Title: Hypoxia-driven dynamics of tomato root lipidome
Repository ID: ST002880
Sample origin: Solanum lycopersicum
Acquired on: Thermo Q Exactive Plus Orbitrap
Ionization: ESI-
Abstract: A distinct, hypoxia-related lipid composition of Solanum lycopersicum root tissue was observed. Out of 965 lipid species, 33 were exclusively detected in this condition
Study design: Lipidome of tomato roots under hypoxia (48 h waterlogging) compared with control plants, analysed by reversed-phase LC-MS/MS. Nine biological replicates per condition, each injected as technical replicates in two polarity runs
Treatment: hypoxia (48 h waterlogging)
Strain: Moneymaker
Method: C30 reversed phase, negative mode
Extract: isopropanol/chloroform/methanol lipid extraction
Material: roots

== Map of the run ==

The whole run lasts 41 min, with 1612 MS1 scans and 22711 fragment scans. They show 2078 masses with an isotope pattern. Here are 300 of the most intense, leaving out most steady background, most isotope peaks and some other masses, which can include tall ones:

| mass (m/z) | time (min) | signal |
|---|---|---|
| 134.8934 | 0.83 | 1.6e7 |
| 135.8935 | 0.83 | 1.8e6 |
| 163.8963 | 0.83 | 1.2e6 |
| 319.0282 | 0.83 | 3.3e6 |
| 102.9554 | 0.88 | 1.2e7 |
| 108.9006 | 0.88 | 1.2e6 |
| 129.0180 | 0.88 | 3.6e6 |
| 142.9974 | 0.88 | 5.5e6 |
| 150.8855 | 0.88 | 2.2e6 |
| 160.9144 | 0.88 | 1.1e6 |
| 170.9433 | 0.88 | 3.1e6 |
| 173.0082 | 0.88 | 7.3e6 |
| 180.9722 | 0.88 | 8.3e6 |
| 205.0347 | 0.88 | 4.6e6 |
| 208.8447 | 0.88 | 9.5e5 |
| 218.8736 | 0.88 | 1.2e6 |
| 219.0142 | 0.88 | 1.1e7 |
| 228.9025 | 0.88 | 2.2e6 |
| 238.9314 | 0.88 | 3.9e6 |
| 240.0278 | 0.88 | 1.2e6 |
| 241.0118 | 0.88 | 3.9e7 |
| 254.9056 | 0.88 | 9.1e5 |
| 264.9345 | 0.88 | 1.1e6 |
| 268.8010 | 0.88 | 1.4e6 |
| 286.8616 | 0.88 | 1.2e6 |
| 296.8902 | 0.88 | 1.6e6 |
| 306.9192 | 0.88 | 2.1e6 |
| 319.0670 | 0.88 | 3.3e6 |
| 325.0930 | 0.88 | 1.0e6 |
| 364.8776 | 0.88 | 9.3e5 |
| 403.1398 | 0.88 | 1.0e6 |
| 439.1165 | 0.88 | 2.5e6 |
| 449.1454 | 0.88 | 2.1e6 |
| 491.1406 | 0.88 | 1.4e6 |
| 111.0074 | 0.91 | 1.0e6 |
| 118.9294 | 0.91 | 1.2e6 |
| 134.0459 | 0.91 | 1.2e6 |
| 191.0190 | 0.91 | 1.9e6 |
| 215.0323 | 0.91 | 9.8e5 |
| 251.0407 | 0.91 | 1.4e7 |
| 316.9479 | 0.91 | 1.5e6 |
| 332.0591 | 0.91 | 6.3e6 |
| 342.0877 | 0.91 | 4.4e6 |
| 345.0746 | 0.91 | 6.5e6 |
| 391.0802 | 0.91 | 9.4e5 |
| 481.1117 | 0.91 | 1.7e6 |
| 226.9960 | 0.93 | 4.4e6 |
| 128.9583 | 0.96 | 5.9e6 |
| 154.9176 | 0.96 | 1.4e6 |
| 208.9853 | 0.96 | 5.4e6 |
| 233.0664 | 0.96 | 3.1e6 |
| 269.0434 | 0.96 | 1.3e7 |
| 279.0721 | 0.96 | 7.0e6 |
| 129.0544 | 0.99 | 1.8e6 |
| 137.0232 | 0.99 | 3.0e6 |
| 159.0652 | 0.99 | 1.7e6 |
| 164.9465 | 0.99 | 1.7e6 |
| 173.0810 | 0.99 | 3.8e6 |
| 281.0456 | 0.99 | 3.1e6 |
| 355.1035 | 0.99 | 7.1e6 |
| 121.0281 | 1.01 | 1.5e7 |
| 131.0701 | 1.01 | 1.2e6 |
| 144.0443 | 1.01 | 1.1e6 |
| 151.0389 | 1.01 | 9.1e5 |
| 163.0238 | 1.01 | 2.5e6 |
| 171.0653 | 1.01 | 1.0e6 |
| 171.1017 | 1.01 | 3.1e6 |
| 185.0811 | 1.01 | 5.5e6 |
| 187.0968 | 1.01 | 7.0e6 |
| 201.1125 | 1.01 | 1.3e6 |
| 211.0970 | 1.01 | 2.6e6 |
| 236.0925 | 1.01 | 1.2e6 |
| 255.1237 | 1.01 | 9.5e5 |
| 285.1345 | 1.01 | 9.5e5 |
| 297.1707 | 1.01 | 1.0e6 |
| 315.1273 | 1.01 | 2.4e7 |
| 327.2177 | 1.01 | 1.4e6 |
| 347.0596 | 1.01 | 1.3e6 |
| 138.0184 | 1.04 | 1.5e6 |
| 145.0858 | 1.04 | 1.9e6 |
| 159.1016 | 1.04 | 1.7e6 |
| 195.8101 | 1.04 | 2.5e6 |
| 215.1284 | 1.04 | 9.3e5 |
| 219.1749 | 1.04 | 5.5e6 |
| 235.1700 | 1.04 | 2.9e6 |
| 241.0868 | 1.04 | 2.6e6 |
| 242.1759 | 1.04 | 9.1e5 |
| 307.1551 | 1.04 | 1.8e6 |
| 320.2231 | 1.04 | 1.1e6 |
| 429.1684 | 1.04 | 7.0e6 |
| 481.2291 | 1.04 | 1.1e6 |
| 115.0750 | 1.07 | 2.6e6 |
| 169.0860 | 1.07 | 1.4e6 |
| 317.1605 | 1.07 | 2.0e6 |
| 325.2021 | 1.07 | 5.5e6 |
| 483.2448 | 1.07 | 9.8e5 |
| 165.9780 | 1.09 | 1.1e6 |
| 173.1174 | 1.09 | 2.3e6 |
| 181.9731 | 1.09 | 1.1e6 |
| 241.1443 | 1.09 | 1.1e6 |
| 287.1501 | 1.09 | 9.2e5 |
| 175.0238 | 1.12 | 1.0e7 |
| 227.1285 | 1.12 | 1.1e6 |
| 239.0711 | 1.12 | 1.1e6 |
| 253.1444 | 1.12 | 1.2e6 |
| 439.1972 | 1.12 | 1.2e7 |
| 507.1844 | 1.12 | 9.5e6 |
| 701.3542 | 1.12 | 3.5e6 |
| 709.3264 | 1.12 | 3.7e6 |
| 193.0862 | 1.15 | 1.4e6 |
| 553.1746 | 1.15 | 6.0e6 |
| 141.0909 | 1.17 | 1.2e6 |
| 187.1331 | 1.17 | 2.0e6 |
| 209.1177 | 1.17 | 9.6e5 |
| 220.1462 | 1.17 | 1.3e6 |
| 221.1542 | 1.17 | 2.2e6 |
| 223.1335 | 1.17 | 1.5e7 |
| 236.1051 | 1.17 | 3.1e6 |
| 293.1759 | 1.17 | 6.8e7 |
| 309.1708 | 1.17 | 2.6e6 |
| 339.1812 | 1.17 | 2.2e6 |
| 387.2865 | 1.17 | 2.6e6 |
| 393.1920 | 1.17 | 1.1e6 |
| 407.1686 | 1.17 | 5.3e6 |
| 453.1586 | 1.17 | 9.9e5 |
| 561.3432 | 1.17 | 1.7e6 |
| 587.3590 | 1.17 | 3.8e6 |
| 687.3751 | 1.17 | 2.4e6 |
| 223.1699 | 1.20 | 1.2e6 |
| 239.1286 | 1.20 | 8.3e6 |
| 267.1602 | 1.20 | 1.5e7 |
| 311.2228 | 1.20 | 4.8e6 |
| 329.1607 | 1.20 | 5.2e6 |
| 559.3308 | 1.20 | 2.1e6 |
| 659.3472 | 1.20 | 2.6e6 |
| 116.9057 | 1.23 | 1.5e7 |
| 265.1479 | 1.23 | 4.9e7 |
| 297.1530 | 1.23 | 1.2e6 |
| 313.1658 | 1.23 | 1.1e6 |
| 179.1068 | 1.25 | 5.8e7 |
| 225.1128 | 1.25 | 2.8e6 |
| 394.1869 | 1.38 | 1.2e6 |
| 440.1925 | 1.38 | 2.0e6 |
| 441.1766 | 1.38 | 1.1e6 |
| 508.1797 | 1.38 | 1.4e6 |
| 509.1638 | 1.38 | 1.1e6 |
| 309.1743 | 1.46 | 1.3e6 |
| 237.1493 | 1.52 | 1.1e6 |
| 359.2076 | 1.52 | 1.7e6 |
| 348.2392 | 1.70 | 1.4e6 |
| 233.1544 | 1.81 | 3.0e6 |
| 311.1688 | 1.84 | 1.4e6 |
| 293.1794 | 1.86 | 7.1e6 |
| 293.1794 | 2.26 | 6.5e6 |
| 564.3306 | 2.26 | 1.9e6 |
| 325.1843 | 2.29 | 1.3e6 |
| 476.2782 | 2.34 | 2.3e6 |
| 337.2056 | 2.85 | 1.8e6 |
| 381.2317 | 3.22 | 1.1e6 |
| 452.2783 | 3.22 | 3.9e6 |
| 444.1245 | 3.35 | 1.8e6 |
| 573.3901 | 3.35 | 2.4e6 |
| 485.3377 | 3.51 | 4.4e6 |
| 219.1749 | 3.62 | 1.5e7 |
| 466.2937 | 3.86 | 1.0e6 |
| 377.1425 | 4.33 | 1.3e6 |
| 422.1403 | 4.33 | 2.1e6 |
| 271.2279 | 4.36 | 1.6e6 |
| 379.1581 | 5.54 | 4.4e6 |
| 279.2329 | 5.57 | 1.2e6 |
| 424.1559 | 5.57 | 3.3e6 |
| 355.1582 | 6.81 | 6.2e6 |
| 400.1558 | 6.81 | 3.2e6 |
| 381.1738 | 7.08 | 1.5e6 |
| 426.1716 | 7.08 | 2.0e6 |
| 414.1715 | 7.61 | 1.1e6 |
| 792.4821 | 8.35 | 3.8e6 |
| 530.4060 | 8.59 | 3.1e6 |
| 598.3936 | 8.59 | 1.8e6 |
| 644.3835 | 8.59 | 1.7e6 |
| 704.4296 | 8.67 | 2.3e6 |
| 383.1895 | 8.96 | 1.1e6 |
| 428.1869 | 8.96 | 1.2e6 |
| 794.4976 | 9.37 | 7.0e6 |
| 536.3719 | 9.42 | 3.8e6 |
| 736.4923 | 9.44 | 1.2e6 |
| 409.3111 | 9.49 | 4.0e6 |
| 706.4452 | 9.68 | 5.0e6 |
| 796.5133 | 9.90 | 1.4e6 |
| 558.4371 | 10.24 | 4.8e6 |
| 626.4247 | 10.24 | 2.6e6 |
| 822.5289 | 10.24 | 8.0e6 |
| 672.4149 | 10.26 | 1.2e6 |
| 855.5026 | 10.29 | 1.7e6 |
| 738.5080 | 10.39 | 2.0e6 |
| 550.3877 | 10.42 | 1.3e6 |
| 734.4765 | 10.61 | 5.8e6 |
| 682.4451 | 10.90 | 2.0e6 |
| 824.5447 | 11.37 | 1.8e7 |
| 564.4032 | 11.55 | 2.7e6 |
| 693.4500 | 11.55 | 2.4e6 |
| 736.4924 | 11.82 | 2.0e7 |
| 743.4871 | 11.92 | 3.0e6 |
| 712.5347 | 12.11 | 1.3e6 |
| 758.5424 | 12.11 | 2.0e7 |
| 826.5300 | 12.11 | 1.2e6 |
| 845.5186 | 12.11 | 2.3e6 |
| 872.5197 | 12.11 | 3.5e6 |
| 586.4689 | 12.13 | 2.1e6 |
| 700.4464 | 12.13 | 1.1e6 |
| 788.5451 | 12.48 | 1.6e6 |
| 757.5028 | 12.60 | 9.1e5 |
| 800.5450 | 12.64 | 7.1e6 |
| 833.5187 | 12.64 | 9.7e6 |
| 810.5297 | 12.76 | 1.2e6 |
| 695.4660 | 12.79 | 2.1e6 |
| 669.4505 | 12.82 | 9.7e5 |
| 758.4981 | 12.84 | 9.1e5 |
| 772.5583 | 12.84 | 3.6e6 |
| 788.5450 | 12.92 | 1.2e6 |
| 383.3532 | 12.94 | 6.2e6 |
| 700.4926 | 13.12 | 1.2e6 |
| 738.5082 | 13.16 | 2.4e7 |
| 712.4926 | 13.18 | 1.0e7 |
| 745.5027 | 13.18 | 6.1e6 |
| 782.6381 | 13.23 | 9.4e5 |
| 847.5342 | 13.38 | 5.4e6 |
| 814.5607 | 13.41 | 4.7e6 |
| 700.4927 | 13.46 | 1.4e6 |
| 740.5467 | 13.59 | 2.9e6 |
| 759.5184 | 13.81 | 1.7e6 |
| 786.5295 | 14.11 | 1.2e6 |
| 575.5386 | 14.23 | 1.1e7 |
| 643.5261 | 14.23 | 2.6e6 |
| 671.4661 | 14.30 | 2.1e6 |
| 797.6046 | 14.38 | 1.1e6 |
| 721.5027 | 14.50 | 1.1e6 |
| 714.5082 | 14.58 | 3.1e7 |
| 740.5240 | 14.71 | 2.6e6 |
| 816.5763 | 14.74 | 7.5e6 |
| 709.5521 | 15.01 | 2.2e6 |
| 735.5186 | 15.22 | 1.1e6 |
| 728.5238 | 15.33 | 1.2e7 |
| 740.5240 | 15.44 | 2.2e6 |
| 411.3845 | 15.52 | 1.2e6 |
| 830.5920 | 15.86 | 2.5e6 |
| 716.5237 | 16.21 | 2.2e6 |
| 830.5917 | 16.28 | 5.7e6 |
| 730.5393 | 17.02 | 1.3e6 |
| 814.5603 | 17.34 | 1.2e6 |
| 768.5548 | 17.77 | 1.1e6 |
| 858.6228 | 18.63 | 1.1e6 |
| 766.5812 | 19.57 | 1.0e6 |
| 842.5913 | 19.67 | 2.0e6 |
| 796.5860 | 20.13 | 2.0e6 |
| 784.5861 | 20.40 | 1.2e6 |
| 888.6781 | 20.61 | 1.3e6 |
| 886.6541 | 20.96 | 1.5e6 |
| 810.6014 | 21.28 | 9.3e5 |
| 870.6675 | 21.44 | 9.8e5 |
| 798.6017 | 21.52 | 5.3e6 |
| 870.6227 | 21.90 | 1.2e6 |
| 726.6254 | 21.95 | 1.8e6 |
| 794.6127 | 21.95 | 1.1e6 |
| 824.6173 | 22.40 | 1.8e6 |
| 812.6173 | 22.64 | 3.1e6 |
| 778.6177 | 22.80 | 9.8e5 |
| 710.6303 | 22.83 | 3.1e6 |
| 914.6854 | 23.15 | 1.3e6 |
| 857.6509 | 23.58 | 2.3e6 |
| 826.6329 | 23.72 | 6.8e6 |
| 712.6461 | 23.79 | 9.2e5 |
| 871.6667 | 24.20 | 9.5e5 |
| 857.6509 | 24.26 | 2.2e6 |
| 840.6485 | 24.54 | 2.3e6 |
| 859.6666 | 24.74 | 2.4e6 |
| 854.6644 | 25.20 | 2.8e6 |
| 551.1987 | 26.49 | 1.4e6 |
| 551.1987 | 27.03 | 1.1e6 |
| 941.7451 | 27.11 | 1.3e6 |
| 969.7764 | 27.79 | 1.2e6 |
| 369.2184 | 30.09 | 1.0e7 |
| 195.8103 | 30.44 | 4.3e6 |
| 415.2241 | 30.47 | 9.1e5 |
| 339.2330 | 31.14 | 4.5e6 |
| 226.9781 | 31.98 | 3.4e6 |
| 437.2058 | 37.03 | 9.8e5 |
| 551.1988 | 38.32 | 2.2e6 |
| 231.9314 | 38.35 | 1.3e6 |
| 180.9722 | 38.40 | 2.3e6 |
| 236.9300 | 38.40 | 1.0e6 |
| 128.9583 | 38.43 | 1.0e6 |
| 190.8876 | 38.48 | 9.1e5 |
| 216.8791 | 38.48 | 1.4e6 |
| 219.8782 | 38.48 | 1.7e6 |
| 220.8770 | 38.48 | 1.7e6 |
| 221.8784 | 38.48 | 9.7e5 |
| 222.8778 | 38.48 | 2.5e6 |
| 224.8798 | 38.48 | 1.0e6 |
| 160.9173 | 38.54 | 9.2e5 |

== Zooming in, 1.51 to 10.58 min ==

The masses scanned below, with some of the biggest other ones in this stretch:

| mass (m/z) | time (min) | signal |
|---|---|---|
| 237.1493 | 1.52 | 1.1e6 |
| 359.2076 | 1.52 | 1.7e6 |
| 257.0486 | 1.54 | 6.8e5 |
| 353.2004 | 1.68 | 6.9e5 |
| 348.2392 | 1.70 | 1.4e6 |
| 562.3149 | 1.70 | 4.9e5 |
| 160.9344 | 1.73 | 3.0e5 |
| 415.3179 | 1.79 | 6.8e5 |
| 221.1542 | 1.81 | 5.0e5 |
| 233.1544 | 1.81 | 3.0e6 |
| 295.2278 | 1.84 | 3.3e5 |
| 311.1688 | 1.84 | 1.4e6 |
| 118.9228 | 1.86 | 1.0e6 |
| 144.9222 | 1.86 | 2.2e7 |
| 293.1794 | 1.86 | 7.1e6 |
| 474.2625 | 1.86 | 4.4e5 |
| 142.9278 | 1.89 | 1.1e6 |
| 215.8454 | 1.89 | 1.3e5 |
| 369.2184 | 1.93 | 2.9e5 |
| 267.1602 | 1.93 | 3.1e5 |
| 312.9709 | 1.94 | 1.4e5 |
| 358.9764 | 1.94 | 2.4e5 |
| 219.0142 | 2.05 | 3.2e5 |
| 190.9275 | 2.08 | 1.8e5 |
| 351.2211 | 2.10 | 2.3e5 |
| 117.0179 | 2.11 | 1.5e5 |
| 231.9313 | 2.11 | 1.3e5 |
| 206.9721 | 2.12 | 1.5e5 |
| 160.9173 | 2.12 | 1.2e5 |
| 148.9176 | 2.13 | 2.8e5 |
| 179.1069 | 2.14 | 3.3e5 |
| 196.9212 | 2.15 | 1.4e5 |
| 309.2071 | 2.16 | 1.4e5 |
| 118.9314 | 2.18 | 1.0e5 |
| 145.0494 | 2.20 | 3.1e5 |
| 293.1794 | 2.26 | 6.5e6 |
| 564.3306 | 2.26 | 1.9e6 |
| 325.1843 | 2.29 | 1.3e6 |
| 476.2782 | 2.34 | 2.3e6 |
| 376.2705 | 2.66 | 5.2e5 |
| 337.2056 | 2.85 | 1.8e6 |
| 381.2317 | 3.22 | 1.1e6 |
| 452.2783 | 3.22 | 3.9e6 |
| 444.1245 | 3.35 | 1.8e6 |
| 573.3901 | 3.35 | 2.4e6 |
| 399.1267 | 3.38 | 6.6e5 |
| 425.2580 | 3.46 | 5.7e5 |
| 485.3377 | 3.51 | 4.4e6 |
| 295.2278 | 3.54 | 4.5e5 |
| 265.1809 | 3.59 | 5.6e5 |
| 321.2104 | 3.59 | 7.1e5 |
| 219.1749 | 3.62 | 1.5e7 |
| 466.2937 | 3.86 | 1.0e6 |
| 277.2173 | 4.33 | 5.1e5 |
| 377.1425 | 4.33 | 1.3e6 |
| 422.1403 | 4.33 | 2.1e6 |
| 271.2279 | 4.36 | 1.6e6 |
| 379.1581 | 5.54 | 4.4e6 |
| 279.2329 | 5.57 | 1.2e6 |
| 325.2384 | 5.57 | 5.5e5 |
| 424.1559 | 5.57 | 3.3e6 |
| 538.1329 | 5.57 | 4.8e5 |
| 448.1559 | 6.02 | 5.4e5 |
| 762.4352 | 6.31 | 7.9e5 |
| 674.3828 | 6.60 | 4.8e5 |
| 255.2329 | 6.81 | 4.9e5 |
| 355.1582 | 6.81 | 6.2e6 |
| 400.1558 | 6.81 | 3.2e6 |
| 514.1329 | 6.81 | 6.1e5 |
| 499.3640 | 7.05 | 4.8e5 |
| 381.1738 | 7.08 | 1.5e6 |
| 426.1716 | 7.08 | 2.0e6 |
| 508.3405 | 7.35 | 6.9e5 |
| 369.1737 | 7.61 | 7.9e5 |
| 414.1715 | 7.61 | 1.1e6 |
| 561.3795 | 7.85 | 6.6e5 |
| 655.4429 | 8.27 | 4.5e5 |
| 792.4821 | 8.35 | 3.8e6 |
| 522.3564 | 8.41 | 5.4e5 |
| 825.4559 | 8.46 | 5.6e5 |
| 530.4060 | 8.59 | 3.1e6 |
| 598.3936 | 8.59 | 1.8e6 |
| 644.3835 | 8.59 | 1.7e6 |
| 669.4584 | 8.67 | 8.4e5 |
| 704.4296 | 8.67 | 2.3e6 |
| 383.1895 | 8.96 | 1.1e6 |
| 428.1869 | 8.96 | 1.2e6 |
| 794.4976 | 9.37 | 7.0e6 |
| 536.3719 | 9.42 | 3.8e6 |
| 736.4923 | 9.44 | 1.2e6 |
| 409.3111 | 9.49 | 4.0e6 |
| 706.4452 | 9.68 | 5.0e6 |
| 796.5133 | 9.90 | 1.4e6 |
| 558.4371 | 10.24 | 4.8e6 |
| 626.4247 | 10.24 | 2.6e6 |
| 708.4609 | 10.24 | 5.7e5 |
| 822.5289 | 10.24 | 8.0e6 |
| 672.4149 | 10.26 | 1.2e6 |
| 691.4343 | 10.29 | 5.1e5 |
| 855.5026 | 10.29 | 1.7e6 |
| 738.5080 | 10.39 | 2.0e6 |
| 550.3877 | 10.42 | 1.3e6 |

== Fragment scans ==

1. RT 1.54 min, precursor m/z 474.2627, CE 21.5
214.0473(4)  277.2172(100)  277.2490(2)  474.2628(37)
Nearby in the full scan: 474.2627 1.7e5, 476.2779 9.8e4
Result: LPE 18:3, C23H42NO7P, [M-H]-; lysophosphatidylethanolamine by its class-specific fragments. Double-bond position and branching are not determined.
Assigned peaks: 474.2628: C23H41NO7P- (precursor); 277.2172: C18H29O2-

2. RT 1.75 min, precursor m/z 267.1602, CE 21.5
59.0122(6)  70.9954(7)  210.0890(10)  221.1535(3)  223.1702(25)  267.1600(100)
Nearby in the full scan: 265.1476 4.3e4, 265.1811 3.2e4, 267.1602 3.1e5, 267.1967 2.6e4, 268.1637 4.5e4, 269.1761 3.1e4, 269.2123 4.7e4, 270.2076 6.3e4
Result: Composition C15H23O4-; not identified further. Estimated probability 1.00.
Assigned peaks: 267.1600: C15H23O4- (precursor); 223.1702: C14H23O2- (loss of CO2); 210.0890: C11H14O4-•

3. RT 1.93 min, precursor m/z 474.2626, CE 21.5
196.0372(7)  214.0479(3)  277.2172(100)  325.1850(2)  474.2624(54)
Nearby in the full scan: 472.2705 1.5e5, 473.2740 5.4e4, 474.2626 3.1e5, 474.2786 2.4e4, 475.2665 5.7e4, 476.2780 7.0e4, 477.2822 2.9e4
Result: Level 3: LPE 18:3 | C23H42NO7P | [M-H]-.
Assigned peaks: 474.2624: C23H41NO7P- (precursor); 277.2172: C18H29O2-; 196.0372: C5H11NO5P-

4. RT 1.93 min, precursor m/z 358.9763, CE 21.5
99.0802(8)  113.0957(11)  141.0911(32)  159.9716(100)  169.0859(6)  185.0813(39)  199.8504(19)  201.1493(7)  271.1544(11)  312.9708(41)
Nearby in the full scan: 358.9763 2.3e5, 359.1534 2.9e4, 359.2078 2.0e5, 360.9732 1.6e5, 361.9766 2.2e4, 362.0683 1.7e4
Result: Composition C14H10Cl3N2O3-; not identified further. Estimated probability 0.98. Likely class: Benzene and substituted derivatives.
Assigned peaks: 312.9708: C13H8Cl3N2O- (loss of CH2O2); 159.9716: C6H4Cl2N-

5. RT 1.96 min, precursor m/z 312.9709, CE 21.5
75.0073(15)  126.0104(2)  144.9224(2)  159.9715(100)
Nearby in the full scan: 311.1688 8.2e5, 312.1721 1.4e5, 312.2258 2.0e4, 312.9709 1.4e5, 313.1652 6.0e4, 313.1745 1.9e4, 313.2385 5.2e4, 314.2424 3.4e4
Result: [M-H]- of C13H9Cl3N2O, probably Triclocarban, O=C(Nc1ccc(Cl)cc1)Nc1ccc(Cl)c(Cl)c1. Estimated probability 0.87. Likely class: Benzene and substituted derivatives. The spectrum may be mixed.
Structure candidates for C13H9Cl3N2O [M-H]-, most likely first: Triclocarban, O=C(Nc1ccc(Cl)cc1)Nc1ccc(Cl)c(Cl)c1: 0.87; something else: 0.13
Assigned peaks: 159.9715: C6H4Cl2N- (piece *Nc1ccc(Cl)c(Cl)c1)

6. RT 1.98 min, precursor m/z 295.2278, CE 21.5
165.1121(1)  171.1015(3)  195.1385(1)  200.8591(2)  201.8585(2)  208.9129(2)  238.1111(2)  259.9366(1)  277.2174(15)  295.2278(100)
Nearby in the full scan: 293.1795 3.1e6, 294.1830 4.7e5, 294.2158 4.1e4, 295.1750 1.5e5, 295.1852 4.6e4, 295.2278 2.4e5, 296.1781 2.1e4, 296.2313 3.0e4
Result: Composition C18H31O3-; not identified further. Estimated probability 1.00.
Assigned peaks: 295.2278: C18H31O3- (precursor); 277.2174: C18H29O2- (loss of H2O); 195.1385: C12H19O2-

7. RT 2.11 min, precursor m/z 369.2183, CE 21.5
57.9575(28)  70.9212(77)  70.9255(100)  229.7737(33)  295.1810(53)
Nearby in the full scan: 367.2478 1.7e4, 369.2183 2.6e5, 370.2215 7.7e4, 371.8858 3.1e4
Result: Ion formula probably C22H29N2O3-. This scan alone may not settle the call. Much of the strong signal is not assigned to this ion.

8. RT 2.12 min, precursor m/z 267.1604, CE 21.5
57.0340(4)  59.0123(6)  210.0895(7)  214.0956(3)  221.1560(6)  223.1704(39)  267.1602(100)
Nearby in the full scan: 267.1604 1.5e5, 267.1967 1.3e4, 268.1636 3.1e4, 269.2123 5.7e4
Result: Composition C15H23O4-; not identified further. Estimated probability 1.00.
Assigned peaks: 267.1602: C15H23O4- (precursor); 223.1704: C14H23O2- (loss of CO2); 210.0895: C11H14O4-•; 57.0340: C3H5O-

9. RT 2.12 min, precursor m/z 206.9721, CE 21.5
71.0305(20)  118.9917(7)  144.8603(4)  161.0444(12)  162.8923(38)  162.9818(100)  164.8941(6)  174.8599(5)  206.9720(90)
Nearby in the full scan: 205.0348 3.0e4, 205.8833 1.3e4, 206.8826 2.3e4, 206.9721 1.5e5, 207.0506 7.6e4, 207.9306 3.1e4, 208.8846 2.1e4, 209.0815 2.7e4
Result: Likely inorganic or metal-containing ion. Estimated probability 0.80.

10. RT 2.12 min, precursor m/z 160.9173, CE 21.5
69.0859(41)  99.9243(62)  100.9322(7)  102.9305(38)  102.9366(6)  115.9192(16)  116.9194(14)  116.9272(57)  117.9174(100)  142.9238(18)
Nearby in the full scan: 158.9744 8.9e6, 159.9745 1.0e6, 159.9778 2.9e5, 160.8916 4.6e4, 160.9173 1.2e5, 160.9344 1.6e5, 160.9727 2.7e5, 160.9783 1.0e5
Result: Likely inorganic or metal-containing ion. Estimated probability 0.80. The spectrum may be mixed.

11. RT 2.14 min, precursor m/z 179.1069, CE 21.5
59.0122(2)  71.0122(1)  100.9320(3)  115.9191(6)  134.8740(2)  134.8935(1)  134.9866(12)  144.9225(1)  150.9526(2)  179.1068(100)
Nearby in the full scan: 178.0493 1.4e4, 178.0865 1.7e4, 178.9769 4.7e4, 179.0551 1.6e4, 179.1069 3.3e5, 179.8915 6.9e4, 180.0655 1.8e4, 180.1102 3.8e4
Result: Likely inorganic or metal-containing ion. Estimated probability 0.80.

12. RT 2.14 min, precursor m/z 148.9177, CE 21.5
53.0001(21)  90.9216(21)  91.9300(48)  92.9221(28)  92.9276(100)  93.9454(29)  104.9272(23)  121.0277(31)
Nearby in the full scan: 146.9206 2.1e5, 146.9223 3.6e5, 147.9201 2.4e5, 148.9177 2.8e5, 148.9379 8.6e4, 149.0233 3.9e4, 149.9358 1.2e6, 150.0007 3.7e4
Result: Likely inorganic or metal-containing ion. Estimated probability 0.80.

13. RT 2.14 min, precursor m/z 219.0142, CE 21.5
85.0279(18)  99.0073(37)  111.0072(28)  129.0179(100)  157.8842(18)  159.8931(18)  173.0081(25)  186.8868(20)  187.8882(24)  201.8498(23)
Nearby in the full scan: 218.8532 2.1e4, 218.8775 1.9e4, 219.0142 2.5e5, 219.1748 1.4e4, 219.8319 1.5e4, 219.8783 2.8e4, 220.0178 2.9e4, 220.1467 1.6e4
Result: Ion formula probably C7H7O8-.

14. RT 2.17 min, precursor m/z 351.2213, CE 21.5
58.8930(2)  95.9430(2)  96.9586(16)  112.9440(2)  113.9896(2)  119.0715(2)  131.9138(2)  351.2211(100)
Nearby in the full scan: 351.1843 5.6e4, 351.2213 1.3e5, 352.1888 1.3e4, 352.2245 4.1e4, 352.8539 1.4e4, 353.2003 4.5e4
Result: Composition C17H35O5S-; not identified further. Another ion of the same compound would help confirm this.

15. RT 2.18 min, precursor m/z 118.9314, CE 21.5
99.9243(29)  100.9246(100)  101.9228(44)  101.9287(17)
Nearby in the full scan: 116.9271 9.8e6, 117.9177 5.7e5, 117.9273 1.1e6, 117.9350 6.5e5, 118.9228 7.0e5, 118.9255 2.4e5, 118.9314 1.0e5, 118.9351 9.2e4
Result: Likely inorganic or metal-containing ion. Estimated probability 0.80. The spectrum may be mixed.

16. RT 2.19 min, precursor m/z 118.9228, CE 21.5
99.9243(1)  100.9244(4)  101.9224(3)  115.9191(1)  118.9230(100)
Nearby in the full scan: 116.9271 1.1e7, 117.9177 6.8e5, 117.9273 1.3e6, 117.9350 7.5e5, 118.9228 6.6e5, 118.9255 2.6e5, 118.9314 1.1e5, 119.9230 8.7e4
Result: Likely inorganic or metal-containing ion. Estimated probability 0.80.

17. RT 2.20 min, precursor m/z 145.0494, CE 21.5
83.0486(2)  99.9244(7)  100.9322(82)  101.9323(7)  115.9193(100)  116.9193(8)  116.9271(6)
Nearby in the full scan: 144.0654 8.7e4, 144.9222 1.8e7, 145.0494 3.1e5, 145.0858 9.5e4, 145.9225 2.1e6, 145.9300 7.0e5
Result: Likely inorganic or metal-containing ion. Estimated probability 0.80. The spectrum may be mixed.

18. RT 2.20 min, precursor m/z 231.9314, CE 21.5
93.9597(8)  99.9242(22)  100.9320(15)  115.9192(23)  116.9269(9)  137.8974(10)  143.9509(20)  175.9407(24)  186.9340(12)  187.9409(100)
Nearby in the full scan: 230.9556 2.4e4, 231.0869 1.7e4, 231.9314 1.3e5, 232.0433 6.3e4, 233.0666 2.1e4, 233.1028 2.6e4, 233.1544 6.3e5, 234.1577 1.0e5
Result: Likely inorganic or metal-containing ion. Estimated probability 0.80.

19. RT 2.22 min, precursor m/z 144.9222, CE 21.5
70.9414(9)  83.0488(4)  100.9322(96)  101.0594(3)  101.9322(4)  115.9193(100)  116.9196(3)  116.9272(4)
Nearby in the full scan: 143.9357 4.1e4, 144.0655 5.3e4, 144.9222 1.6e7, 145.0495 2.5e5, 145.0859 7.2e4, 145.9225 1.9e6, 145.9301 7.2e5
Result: Likely inorganic or metal-containing ion. Estimated probability 0.80.

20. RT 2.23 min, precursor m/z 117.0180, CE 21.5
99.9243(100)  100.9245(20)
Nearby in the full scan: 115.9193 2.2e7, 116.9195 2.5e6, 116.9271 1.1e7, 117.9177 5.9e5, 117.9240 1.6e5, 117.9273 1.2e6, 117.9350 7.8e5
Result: Likely inorganic or metal-containing ion. This scan alone may not settle the call. Estimated probability 0.78. The spectrum may be mixed.

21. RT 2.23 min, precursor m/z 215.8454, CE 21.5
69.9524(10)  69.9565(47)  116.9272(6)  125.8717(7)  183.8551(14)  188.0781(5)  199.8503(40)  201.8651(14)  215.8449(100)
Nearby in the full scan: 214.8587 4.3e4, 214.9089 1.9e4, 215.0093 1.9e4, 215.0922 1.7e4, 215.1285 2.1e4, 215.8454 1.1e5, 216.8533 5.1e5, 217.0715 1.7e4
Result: Likely inorganic or metal-containing ion. Estimated probability 0.80.

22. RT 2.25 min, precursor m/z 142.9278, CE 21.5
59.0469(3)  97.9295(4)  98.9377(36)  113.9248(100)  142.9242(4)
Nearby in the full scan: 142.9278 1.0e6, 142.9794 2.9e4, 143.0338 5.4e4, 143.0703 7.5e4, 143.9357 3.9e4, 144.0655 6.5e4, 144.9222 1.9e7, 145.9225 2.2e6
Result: Likely inorganic or metal-containing ion. This scan alone may not settle the call. Estimated probability 0.78.

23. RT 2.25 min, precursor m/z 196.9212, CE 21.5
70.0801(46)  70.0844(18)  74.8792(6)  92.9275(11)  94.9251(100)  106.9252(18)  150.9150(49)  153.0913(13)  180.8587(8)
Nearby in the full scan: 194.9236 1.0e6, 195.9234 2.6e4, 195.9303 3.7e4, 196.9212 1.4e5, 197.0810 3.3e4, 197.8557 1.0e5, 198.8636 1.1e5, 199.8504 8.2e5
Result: Likely inorganic or metal-containing ion. Estimated probability 0.80.

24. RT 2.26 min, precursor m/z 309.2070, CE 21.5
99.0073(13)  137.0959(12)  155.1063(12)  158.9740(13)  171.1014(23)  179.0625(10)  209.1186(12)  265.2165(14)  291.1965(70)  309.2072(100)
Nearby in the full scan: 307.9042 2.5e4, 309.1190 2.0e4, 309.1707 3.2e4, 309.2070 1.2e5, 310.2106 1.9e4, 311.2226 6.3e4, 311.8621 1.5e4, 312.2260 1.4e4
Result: C18H29O4-; most likely C18H30O4 as [M-H]-. No structure assigned. This scan alone may not settle the call. Estimated probability 0.89.
Assigned peaks: 309.2072: C18H29O4- (precursor); 291.1965: C18H27O3- (loss of H2O); 265.2165: C17H29O2- (loss of CO2); 209.1186: C12H17O3-

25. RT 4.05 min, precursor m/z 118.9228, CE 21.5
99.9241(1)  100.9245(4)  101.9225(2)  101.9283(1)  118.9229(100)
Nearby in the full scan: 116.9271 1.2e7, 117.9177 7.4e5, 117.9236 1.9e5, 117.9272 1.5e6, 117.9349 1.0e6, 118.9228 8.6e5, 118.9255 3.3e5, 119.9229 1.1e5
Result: Likely inorganic or metal-containing ion. Estimated probability 0.80.

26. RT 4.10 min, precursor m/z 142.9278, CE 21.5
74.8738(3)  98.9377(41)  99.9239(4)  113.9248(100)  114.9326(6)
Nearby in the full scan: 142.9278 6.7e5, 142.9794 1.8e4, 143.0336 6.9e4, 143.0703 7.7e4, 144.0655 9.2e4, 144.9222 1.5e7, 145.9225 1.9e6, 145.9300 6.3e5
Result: Likely inorganic or metal-containing ion. Estimated probability 0.80.

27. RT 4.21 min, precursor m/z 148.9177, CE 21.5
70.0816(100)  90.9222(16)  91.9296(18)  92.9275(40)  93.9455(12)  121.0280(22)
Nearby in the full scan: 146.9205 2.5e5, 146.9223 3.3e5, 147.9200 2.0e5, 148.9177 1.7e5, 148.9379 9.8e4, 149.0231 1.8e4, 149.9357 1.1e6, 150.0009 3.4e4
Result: Likely inorganic or metal-containing ion. Estimated probability 0.80.

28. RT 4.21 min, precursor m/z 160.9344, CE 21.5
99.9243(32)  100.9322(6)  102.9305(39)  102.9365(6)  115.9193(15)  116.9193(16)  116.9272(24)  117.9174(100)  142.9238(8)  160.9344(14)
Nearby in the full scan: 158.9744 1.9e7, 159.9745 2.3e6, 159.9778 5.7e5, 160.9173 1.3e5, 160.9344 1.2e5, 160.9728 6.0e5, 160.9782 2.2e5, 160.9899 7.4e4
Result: Likely inorganic or metal-containing ion. Estimated probability 0.80. The spectrum may be mixed.

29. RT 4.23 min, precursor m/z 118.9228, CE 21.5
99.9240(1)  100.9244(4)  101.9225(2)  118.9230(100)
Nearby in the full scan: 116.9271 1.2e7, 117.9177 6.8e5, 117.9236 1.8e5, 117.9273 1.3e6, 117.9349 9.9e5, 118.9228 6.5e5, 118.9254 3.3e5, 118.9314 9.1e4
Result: Likely inorganic or metal-containing ion. Estimated probability 0.80.

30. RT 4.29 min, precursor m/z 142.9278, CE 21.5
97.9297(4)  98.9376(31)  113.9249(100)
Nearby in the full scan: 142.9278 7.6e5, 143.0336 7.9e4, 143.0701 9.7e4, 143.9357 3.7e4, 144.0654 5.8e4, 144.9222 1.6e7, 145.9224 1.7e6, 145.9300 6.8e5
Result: Likely inorganic or metal-containing ion. This scan alone may not settle the call. Estimated probability 0.78.

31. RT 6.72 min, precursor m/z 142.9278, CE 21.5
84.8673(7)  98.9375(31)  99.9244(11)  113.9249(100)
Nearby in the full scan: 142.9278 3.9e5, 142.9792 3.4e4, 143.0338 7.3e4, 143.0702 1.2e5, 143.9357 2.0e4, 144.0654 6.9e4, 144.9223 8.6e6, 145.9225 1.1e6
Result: Likely inorganic or metal-containing ion. Estimated probability 0.80.

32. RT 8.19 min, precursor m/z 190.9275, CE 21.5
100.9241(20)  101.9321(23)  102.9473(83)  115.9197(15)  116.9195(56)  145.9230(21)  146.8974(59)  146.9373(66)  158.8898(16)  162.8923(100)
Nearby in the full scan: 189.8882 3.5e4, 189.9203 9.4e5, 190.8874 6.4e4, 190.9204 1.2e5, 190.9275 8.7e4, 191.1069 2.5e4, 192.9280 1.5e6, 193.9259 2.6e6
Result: Likely inorganic or metal-containing ion. Estimated probability 0.80. The spectrum may be mixed.

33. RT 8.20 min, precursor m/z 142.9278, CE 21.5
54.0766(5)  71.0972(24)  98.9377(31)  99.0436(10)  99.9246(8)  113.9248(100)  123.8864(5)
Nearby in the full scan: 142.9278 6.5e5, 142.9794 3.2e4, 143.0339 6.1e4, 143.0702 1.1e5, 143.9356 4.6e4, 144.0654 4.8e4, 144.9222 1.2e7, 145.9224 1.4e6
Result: Likely inorganic or metal-containing ion. Estimated probability 0.80.

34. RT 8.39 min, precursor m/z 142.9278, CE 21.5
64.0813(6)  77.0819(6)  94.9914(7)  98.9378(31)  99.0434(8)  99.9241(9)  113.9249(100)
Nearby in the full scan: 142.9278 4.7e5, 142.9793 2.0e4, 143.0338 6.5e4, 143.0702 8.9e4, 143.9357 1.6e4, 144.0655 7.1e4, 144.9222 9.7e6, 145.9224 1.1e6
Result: Likely inorganic or metal-containing ion. Estimated probability 0.80.

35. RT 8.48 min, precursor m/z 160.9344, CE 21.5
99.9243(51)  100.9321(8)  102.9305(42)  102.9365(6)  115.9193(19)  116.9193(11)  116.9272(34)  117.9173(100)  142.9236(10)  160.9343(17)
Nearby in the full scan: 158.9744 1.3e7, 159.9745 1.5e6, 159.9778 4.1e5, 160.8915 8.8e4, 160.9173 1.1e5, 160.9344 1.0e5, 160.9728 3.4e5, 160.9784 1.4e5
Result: Likely inorganic or metal-containing ion. Estimated probability 0.80. The spectrum may be mixed.

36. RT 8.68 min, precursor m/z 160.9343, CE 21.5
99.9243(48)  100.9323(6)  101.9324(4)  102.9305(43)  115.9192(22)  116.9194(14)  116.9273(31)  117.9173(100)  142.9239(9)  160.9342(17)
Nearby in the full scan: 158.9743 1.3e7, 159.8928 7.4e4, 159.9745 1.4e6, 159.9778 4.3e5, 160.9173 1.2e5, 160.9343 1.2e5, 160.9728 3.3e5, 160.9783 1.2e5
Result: Likely inorganic or metal-containing ion. Estimated probability 0.80. The spectrum may be mixed.

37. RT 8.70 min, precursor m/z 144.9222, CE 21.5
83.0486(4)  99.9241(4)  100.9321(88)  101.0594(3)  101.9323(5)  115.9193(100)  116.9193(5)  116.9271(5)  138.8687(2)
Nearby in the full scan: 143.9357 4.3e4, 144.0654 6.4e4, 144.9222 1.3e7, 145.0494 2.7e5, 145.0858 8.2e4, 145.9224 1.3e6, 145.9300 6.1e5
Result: Likely inorganic or metal-containing ion. Estimated probability 0.80.

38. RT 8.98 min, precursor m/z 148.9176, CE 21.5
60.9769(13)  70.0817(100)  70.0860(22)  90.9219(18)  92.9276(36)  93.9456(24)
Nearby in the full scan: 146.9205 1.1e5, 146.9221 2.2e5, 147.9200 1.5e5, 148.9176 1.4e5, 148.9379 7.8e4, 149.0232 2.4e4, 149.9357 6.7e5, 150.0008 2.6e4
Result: Likely inorganic or metal-containing ion. This scan alone may not settle the call. Estimated probability 0.78.

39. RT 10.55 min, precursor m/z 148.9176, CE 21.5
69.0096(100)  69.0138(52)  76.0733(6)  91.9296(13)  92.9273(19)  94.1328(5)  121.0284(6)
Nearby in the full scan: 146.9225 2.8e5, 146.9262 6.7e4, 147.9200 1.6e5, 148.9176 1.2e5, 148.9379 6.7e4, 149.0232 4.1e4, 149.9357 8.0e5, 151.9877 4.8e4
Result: Likely inorganic or metal-containing ion. Estimated probability 0.80.

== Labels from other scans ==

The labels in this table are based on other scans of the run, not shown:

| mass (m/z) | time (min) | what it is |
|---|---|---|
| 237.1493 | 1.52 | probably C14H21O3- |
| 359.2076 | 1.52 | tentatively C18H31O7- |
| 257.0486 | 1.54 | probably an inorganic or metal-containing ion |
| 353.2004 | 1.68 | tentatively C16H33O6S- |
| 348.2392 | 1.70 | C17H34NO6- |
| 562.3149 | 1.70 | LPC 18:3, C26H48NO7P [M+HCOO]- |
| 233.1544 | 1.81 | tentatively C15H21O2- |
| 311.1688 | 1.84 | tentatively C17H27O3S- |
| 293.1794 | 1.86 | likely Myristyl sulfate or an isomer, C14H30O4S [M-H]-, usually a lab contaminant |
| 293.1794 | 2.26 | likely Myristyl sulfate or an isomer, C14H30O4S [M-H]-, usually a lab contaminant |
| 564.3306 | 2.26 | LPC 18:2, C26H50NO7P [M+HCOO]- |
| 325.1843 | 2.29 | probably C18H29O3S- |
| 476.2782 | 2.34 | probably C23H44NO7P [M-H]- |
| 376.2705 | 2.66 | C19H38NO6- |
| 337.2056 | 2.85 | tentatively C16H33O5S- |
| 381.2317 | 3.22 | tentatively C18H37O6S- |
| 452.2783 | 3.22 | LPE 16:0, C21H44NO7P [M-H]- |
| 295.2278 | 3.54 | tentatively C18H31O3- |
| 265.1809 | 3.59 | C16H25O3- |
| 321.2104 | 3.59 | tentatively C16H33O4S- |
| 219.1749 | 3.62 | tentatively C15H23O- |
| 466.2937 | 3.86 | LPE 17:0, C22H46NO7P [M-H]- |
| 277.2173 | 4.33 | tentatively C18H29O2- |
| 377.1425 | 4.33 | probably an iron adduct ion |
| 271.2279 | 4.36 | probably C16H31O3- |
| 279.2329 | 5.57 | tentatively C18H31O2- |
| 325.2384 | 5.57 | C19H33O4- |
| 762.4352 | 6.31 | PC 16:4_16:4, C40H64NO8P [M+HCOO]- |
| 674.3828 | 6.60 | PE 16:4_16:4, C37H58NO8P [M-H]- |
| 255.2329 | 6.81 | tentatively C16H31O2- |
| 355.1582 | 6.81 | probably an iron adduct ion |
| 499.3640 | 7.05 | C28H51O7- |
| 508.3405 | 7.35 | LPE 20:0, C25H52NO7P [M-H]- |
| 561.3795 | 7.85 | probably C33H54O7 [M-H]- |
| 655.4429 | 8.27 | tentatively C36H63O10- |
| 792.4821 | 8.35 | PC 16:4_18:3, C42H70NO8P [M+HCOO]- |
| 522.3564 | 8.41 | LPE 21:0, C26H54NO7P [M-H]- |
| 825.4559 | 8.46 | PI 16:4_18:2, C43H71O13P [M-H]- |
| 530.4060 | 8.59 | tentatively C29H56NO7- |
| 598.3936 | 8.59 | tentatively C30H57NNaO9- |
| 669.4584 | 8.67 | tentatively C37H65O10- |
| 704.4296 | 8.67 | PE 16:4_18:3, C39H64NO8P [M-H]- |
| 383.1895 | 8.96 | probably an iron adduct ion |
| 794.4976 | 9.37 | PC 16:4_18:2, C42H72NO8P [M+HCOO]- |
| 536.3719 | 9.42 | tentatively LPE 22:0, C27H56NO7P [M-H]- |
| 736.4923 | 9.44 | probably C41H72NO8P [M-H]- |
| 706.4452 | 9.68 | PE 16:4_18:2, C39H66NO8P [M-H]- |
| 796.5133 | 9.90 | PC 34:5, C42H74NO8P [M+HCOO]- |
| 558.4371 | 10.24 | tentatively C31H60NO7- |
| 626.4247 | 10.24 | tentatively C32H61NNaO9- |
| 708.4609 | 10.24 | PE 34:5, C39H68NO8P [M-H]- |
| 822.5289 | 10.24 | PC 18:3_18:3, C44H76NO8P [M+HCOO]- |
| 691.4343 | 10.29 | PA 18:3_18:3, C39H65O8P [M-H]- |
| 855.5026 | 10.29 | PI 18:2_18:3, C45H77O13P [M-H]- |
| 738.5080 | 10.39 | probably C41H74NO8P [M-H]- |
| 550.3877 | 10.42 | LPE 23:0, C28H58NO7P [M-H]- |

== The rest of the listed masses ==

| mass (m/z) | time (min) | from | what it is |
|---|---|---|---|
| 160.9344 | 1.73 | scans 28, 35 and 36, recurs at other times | probably an inorganic or metal-containing ion (perhaps background, or a peak's tail) |
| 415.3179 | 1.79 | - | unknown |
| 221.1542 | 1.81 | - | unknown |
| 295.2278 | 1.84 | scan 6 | C18H31O3- |
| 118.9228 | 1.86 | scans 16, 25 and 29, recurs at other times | probably an inorganic or metal-containing ion (perhaps background, or a peak's tail) |
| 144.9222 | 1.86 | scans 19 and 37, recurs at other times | probably an inorganic or metal-containing ion (perhaps background, or a peak's tail) |
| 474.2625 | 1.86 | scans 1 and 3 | LPE 18:3, C23H42NO7P [M-H]- |
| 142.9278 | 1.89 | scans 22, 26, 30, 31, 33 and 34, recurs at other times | probably an inorganic or metal-containing ion (perhaps background, or a peak's tail) |
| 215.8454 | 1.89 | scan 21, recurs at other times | probably an inorganic or metal-containing ion (perhaps background, or a peak's tail) |
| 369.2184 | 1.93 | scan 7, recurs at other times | tentatively C22H29N2O3- (the spectrum may be mixed) (perhaps background, or a peak's tail) |
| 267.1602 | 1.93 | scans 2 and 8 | C15H23O4- |
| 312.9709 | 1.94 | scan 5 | likely Triclocarban, C13H9Cl3N2O [M-H]- (the spectrum may be mixed), usually a lab contaminant |
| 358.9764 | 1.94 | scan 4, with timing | probably [M+HCOO]- of the molecule that gives 312.9709 (likely Triclocarban), usually a lab contaminant |
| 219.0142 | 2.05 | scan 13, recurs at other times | tentatively C7H7O8- (perhaps background, or a peak's tail) |
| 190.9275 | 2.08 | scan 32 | probably an inorganic or metal-containing ion |
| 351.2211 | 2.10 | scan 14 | probably C17H35O5S- |
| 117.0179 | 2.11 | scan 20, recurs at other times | probably an inorganic or metal-containing ion (perhaps background, or a peak's tail) |
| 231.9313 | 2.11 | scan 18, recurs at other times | probably an inorganic or metal-containing ion (perhaps background, or a peak's tail) |
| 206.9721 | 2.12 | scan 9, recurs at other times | probably an inorganic or metal-containing ion (perhaps background, or a peak's tail) |
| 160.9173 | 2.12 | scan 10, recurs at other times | probably an inorganic or metal-containing ion (perhaps background, or a peak's tail) |
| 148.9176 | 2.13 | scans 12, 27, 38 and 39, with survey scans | probably an isotope peak of 146.9205 |
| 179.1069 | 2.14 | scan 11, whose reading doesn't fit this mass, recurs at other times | unknown (perhaps background, or a peak's tail) |
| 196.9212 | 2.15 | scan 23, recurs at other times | probably an inorganic or metal-containing ion (perhaps background, or a peak's tail) |
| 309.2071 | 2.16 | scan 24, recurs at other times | probably C18H30O4 [M-H]- (perhaps background, or a peak's tail) |
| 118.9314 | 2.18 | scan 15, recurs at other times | probably an inorganic or metal-containing ion (perhaps background, or a peak's tail) |
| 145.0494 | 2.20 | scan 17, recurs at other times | probably an inorganic or metal-containing ion (perhaps background, or a peak's tail) |
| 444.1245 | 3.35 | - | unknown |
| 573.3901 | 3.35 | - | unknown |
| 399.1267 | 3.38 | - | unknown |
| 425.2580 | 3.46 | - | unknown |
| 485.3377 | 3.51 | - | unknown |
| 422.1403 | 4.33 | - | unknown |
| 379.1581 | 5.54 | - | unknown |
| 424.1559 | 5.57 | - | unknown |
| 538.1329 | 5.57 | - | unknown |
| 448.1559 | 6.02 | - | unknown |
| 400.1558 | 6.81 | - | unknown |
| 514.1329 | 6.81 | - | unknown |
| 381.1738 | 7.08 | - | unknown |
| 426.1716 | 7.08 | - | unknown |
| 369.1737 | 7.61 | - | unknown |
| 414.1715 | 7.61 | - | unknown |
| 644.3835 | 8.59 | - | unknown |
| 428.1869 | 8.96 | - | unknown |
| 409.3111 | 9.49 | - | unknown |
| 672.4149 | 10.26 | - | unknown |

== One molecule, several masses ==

- At 1.94 min, 2 masses probably come from one molecule, likely Triclocarban (C13H9Cl3N2O), usually a lab contaminant: 312.9709 [M-H]- and 358.9764 [M+HCOO]-.